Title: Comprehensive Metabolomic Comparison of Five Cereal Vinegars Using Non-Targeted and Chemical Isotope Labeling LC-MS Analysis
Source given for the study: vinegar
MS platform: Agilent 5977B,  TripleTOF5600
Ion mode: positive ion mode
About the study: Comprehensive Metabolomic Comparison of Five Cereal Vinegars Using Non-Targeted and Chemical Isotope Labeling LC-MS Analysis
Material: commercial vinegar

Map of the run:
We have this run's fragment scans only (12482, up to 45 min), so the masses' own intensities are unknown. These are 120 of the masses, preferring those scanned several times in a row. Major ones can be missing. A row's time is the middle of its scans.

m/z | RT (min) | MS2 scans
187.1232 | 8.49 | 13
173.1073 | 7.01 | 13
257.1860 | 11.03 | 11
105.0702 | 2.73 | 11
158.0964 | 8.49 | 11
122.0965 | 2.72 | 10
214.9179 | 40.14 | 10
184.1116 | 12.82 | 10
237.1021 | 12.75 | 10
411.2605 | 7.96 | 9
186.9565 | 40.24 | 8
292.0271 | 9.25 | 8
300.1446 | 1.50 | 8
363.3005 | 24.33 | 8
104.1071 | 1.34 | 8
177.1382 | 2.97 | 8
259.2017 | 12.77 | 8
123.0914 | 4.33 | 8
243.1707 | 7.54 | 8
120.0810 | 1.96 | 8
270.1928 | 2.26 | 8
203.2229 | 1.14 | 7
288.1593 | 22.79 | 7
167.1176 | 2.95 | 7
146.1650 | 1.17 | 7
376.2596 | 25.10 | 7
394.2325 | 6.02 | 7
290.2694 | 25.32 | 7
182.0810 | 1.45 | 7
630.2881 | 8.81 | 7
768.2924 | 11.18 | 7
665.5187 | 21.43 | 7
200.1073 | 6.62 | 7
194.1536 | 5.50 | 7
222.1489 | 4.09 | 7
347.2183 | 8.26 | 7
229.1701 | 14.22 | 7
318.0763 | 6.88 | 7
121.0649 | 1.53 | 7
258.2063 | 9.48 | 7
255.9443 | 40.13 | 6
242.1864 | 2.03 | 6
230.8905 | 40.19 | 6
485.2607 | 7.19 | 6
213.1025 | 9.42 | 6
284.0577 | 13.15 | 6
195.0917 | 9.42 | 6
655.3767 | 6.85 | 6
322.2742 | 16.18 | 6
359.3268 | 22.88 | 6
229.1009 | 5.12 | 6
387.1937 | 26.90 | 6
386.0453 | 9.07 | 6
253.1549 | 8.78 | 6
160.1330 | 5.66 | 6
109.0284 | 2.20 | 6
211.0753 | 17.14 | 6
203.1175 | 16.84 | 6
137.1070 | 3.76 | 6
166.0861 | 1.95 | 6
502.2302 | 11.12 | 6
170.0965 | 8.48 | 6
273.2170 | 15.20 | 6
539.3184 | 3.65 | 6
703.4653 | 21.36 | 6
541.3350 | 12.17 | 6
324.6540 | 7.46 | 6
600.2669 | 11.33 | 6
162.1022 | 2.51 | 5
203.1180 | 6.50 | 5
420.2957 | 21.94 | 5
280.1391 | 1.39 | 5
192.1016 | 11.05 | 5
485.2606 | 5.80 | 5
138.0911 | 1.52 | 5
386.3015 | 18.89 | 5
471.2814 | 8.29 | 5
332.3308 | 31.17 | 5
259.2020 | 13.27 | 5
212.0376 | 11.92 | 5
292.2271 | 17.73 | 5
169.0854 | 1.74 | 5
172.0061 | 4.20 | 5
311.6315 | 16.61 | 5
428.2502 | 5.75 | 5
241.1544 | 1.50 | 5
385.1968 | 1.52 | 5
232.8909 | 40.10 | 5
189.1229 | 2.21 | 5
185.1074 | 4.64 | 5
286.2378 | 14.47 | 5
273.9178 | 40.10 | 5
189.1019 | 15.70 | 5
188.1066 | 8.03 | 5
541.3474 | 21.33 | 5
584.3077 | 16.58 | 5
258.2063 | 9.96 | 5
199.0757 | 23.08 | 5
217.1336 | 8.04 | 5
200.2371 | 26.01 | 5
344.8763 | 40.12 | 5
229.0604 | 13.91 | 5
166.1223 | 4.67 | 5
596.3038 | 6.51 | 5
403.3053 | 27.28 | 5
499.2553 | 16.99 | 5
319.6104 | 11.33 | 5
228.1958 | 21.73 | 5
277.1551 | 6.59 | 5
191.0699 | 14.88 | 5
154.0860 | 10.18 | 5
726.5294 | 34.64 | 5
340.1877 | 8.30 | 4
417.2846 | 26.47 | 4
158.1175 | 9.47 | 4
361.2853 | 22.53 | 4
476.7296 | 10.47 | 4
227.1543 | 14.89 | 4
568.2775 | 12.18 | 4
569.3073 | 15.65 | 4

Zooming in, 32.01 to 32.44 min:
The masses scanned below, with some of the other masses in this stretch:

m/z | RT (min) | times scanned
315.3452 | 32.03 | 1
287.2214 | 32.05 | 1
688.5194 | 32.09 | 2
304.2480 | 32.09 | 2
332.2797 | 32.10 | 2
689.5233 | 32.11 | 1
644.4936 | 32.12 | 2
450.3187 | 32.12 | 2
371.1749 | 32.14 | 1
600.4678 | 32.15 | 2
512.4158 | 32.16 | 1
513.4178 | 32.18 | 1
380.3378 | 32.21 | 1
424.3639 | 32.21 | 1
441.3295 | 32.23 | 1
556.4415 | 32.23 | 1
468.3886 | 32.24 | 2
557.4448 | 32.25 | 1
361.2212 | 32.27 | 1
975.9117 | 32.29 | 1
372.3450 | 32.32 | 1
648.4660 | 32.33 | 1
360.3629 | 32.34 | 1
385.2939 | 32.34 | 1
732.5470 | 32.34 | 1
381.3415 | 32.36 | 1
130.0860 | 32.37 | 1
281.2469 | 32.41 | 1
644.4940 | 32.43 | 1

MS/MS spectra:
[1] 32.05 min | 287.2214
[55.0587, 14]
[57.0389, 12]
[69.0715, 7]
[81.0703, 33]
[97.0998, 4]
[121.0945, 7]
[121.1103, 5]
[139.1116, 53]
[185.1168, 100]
C16H31O4+; most likely C16H30O4 as [M+H]+. No structure assigned. (p = 0.96). Class: Fatty Acyls.
Annotated peaks: 81.0703 = C6H9+; 139.1116 = C9H15O+; 185.1168 = C10H17O3+

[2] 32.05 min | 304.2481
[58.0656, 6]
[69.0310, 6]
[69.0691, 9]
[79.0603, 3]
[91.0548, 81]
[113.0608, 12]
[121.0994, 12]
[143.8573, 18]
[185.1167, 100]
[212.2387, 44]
The ion is C16H34NO4+. A better scan would help confirm this. (p = 0.92).
Annotated peaks: 69.0691 = C5H9+; 91.0548 = C7H7+; 113.0608 = C6H9O2+; 212.2387 = C14H30N+

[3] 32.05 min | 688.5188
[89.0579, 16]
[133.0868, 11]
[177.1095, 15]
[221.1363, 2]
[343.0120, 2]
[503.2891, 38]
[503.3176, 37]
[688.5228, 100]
Ion formula probably C34H74NO12+. A better scan would help confirm this.

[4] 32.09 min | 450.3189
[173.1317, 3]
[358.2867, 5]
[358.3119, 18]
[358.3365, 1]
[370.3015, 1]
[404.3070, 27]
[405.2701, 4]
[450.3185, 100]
Ion formula probably C24H45NNaO5+. A better scan would help confirm this.

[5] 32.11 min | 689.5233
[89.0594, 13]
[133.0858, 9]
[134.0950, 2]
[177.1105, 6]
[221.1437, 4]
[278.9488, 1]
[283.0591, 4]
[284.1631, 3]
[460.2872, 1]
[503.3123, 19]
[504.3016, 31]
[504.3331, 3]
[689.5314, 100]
Ion formula probably C34H74NO12+. What was isolated is the M+1 isotope of that ion. (p = 0.78)

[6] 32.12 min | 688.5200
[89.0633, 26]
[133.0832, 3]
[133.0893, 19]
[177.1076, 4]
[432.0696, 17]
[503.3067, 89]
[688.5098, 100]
Ion formula probably C34H74NO12+. (p = 0.80). Class: Organooxygen compounds.
Annotated peaks: 503.3067 = C22H47O12+

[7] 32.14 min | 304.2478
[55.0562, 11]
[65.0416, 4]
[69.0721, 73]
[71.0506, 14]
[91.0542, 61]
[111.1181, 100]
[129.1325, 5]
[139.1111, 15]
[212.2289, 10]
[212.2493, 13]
Likely 2,2,4-Trimethyl-1,3-pentadienol diisobutyrate, CC(C)C(=O)OCC(C)(C)C(OC(=O)C(C)C)C(C)C (C16H30O4, [M+NH4]+). (p = 0.83).
Candidates for C16H30O4 [M+NH4]+, with the chance of each: 0.83 2,2,4-Trimethyl-1,3-pentadienol diisobutyrate, CC(C)C(=O)OCC(C)(C)C(OC(=O)C(C)C)C(C)C; 0.17 other
Annotated peaks: 91.0542 = C7H7+; 111.1181 = C8H15+; 139.1111 = C9H15O+

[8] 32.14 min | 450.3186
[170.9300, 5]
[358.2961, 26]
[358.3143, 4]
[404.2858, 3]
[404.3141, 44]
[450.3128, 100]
Losses from the precursor: CH2O2 to 404.3141. Ranked ion formulas (unconfirmed): C26H44NO5+ 0.22.

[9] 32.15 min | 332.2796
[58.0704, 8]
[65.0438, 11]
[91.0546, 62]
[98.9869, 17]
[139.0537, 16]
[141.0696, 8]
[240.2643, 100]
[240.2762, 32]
Ion formula probably C18H38NO4+. The call may need more than this one scan.

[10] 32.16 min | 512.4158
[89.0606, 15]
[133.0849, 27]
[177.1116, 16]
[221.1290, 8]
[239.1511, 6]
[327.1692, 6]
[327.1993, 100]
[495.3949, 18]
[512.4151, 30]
Ion formula probably C26H58NO8+. The call may need more than this one scan.

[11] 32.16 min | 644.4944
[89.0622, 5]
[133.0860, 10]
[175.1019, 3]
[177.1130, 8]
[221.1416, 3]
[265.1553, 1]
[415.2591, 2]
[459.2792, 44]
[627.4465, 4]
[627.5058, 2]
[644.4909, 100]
[M+NH4]+ of C32H66O11; a weak lead is CCCCCCCCCCCCOCCOCCOCCOCCOCCOCCOCCOCCOCCOCCO or something close to it. (p = 0.50). Class: Organooxygen compounds.
Candidates for C32H66O11 [M+NH4]+, with the chance of each: 0.35 CCCCCCCCCCCCOCCOCCOCCOCCOCCOCCOCCOCCOCCOCCO; 0.03 CCCCCCCCCCC(C)OCCOCCOCCOCCOCCOCCOCCOCCOCCOCCO (in silico); 0.62 other
Annotated peaks: 133.0860 = C6H13O3+; 177.1130 = C8H17O4+; 459.2792 = C20H43O11+; 644.4909 = precursor

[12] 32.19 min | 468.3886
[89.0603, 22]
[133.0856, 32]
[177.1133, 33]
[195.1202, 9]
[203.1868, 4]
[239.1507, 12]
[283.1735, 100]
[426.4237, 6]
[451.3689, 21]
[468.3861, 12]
Ion formula probably C24H54NO7+. A better scan would help confirm this.

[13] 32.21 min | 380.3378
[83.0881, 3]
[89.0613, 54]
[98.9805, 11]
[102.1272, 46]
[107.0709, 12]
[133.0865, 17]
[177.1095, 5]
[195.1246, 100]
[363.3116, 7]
The ion is C20H46NO5+. (p = 0.99).
Annotated peaks: 107.0709 = C4H11O3+; 195.1246 = C8H19O5+; 363.3116 = C20H43O5+

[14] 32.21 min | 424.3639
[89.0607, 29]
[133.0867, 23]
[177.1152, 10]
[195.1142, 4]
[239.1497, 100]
[M+NH4]+ of C22H46O6; probably Laureth-5, CCCCCCCCCCCCOCCOCCOCCOCCOCCO or a near isomer. (p = 0.76).
Candidates for C22H46O6 [M+NH4]+, with the chance of each: 0.47 Laureth-5, CCCCCCCCCCCCOCCOCCOCCOCCOCCO; 0.17 CCCCCCCCCCC(C)OCCOCCOCCOCCOCCO; 0.09 CCCCCCCCCC(CC)OCCOCCOCCOCCOCCO; 0.04 CCCCCCCC(CCCC)OCCOCCOCCOCCOCCO; 0.23 other
Annotated peaks: 239.1497 = C10H23O6+

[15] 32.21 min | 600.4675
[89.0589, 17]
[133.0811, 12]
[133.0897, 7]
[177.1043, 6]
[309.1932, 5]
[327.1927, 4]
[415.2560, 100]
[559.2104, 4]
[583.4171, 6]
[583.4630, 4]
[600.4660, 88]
[M+NH4]+ of C30H62O10; a weak lead is Polidocanol, CCCCCCCCCCCCOCCOCCOCCOCCOCCOCCOCCOCCOCCO or something close to it. (p = 0.66). Class: Organooxygen compounds.
Annotated peaks: 89.0589 = C4H9O2+; 309.1932 = C14H29O7+; 415.2560 = C18H39O10+; 600.4660 = precursor

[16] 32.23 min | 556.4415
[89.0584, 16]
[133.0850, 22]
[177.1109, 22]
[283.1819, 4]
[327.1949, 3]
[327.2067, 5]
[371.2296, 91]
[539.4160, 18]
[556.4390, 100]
Ion formula probably C28H62NO9+. The call may need more than this one scan. (p = 0.75).
Candidates for C28H58O9 [M+NH4]+, with the chance of each: 0.52 Octaethylene glycol monododecyl ether, CCCCCCCCCCCCOCCOCCOCCOCCOCCOCCOCCOCCO; 0.48 other
Annotated peaks: 371.2296 = C16H35O9+; 539.4160 = C28H59O9+; 556.4390 = precursor

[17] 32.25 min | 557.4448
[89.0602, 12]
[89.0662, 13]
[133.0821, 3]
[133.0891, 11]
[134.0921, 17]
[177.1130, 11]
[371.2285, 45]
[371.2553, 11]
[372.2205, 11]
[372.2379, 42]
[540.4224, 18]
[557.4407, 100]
Ion formula probably C28H62NO9+. What was isolated is the M+1 isotope of that ion.

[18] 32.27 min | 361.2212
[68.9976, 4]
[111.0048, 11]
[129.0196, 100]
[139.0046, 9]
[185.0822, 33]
Putatively Tributyl citrate (C18H32O7, [M+H]+): CCCCOC(=O)CC(O)(CC(=O)OCCCC)C(=O)OCCCC.
Annotated peaks: 68.9976 = C3HO2+; 129.0196 = C5H5O4+; 185.0822 = C9H13O4+

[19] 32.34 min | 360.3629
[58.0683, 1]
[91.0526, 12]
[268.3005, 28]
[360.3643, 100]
[M]+ of C25H46N; a weak lead is Cetalkonium, CCCCCCCCCCCCCCCC[N+](C)(C)Cc1ccccc1 or something close to it. (p = 0.64).
Candidates for C25H46N [M]+, with the chance of each: 0.32 Cetalkonium, CCCCCCCCCCCCCCCC[N+](C)(C)Cc1ccccc1; 0.68 other
Annotated peaks: 268.3005 = C18H38N+; 360.3643 = precursor

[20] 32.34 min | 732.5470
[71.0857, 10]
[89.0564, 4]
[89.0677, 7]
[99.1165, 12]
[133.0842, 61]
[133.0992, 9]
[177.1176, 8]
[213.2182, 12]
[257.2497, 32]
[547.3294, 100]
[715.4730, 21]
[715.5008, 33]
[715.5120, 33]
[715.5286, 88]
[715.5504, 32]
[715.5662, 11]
Ion formula probably C36H78NO13+.

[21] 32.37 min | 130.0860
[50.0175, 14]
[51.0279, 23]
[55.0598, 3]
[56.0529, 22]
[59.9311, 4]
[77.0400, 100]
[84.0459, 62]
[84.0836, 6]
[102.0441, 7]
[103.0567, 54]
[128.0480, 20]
Ion formula probably C6H12NO2+. The call may need more than this one scan.

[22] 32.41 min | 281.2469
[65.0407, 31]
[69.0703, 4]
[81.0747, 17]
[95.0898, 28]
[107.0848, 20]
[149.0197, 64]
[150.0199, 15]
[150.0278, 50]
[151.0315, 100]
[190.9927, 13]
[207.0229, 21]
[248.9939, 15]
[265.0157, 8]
Ion formula probably C18H33O2+. The call may need more than this one scan. Much of the strong signal is not assigned to this ion.

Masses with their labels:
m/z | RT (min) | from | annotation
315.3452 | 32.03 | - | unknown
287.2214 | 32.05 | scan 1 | probably C16H30O4 [M+H]+
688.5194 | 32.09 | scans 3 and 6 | tentatively C34H74NO12+
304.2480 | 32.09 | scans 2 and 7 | likely 2,2,4-Trimethyl-1,3-pentadienol diisobutyrate, C16H30O4 [M+NH4]+, usually a lab contaminant
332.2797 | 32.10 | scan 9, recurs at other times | tentatively C18H38NO4+ (perhaps background, or a peak's tail)
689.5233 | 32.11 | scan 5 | perhaps an isotope peak of C34H74NO12+
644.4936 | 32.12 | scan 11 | tentatively CCCCCCCCCCCCOCCOCCOCCOCCOCCOCCOCCOCCOCCOCCO or an isomer, C32H66O11 [M+NH4]+, usually a lab contaminant
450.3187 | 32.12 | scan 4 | tentatively C24H45NNaO5+
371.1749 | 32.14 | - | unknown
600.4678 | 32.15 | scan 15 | tentatively Polidocanol or an isomer, C30H62O10 [M+NH4]+, usually a lab contaminant
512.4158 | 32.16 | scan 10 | tentatively C26H58NO8+
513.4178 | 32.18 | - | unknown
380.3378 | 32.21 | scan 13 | C20H46NO5+
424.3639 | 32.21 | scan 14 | likely Laureth-5 or an isomer, C22H46O6 [M+NH4]+, usually a lab contaminant
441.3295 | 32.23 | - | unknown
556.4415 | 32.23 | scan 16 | tentatively C28H62NO9+
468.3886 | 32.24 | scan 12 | tentatively C24H54NO7+
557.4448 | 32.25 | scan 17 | perhaps an isotope peak of C28H62NO9+
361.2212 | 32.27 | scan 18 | putatively Tributyl citrate, C18H32O7 [M+H]+, usually a lab contaminant
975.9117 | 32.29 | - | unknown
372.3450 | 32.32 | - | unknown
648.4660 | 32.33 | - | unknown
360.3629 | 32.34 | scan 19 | tentatively Cetalkonium or an isomer, C25H46N [M]+, usually a lab contaminant
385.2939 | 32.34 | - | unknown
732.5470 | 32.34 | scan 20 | tentatively C36H78NO13+
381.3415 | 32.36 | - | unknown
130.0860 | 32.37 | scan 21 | tentatively C6H12NO2+
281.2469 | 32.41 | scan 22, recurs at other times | tentatively C18H33O2+ (the spectrum may be mixed) (perhaps background, or a peak's tail)
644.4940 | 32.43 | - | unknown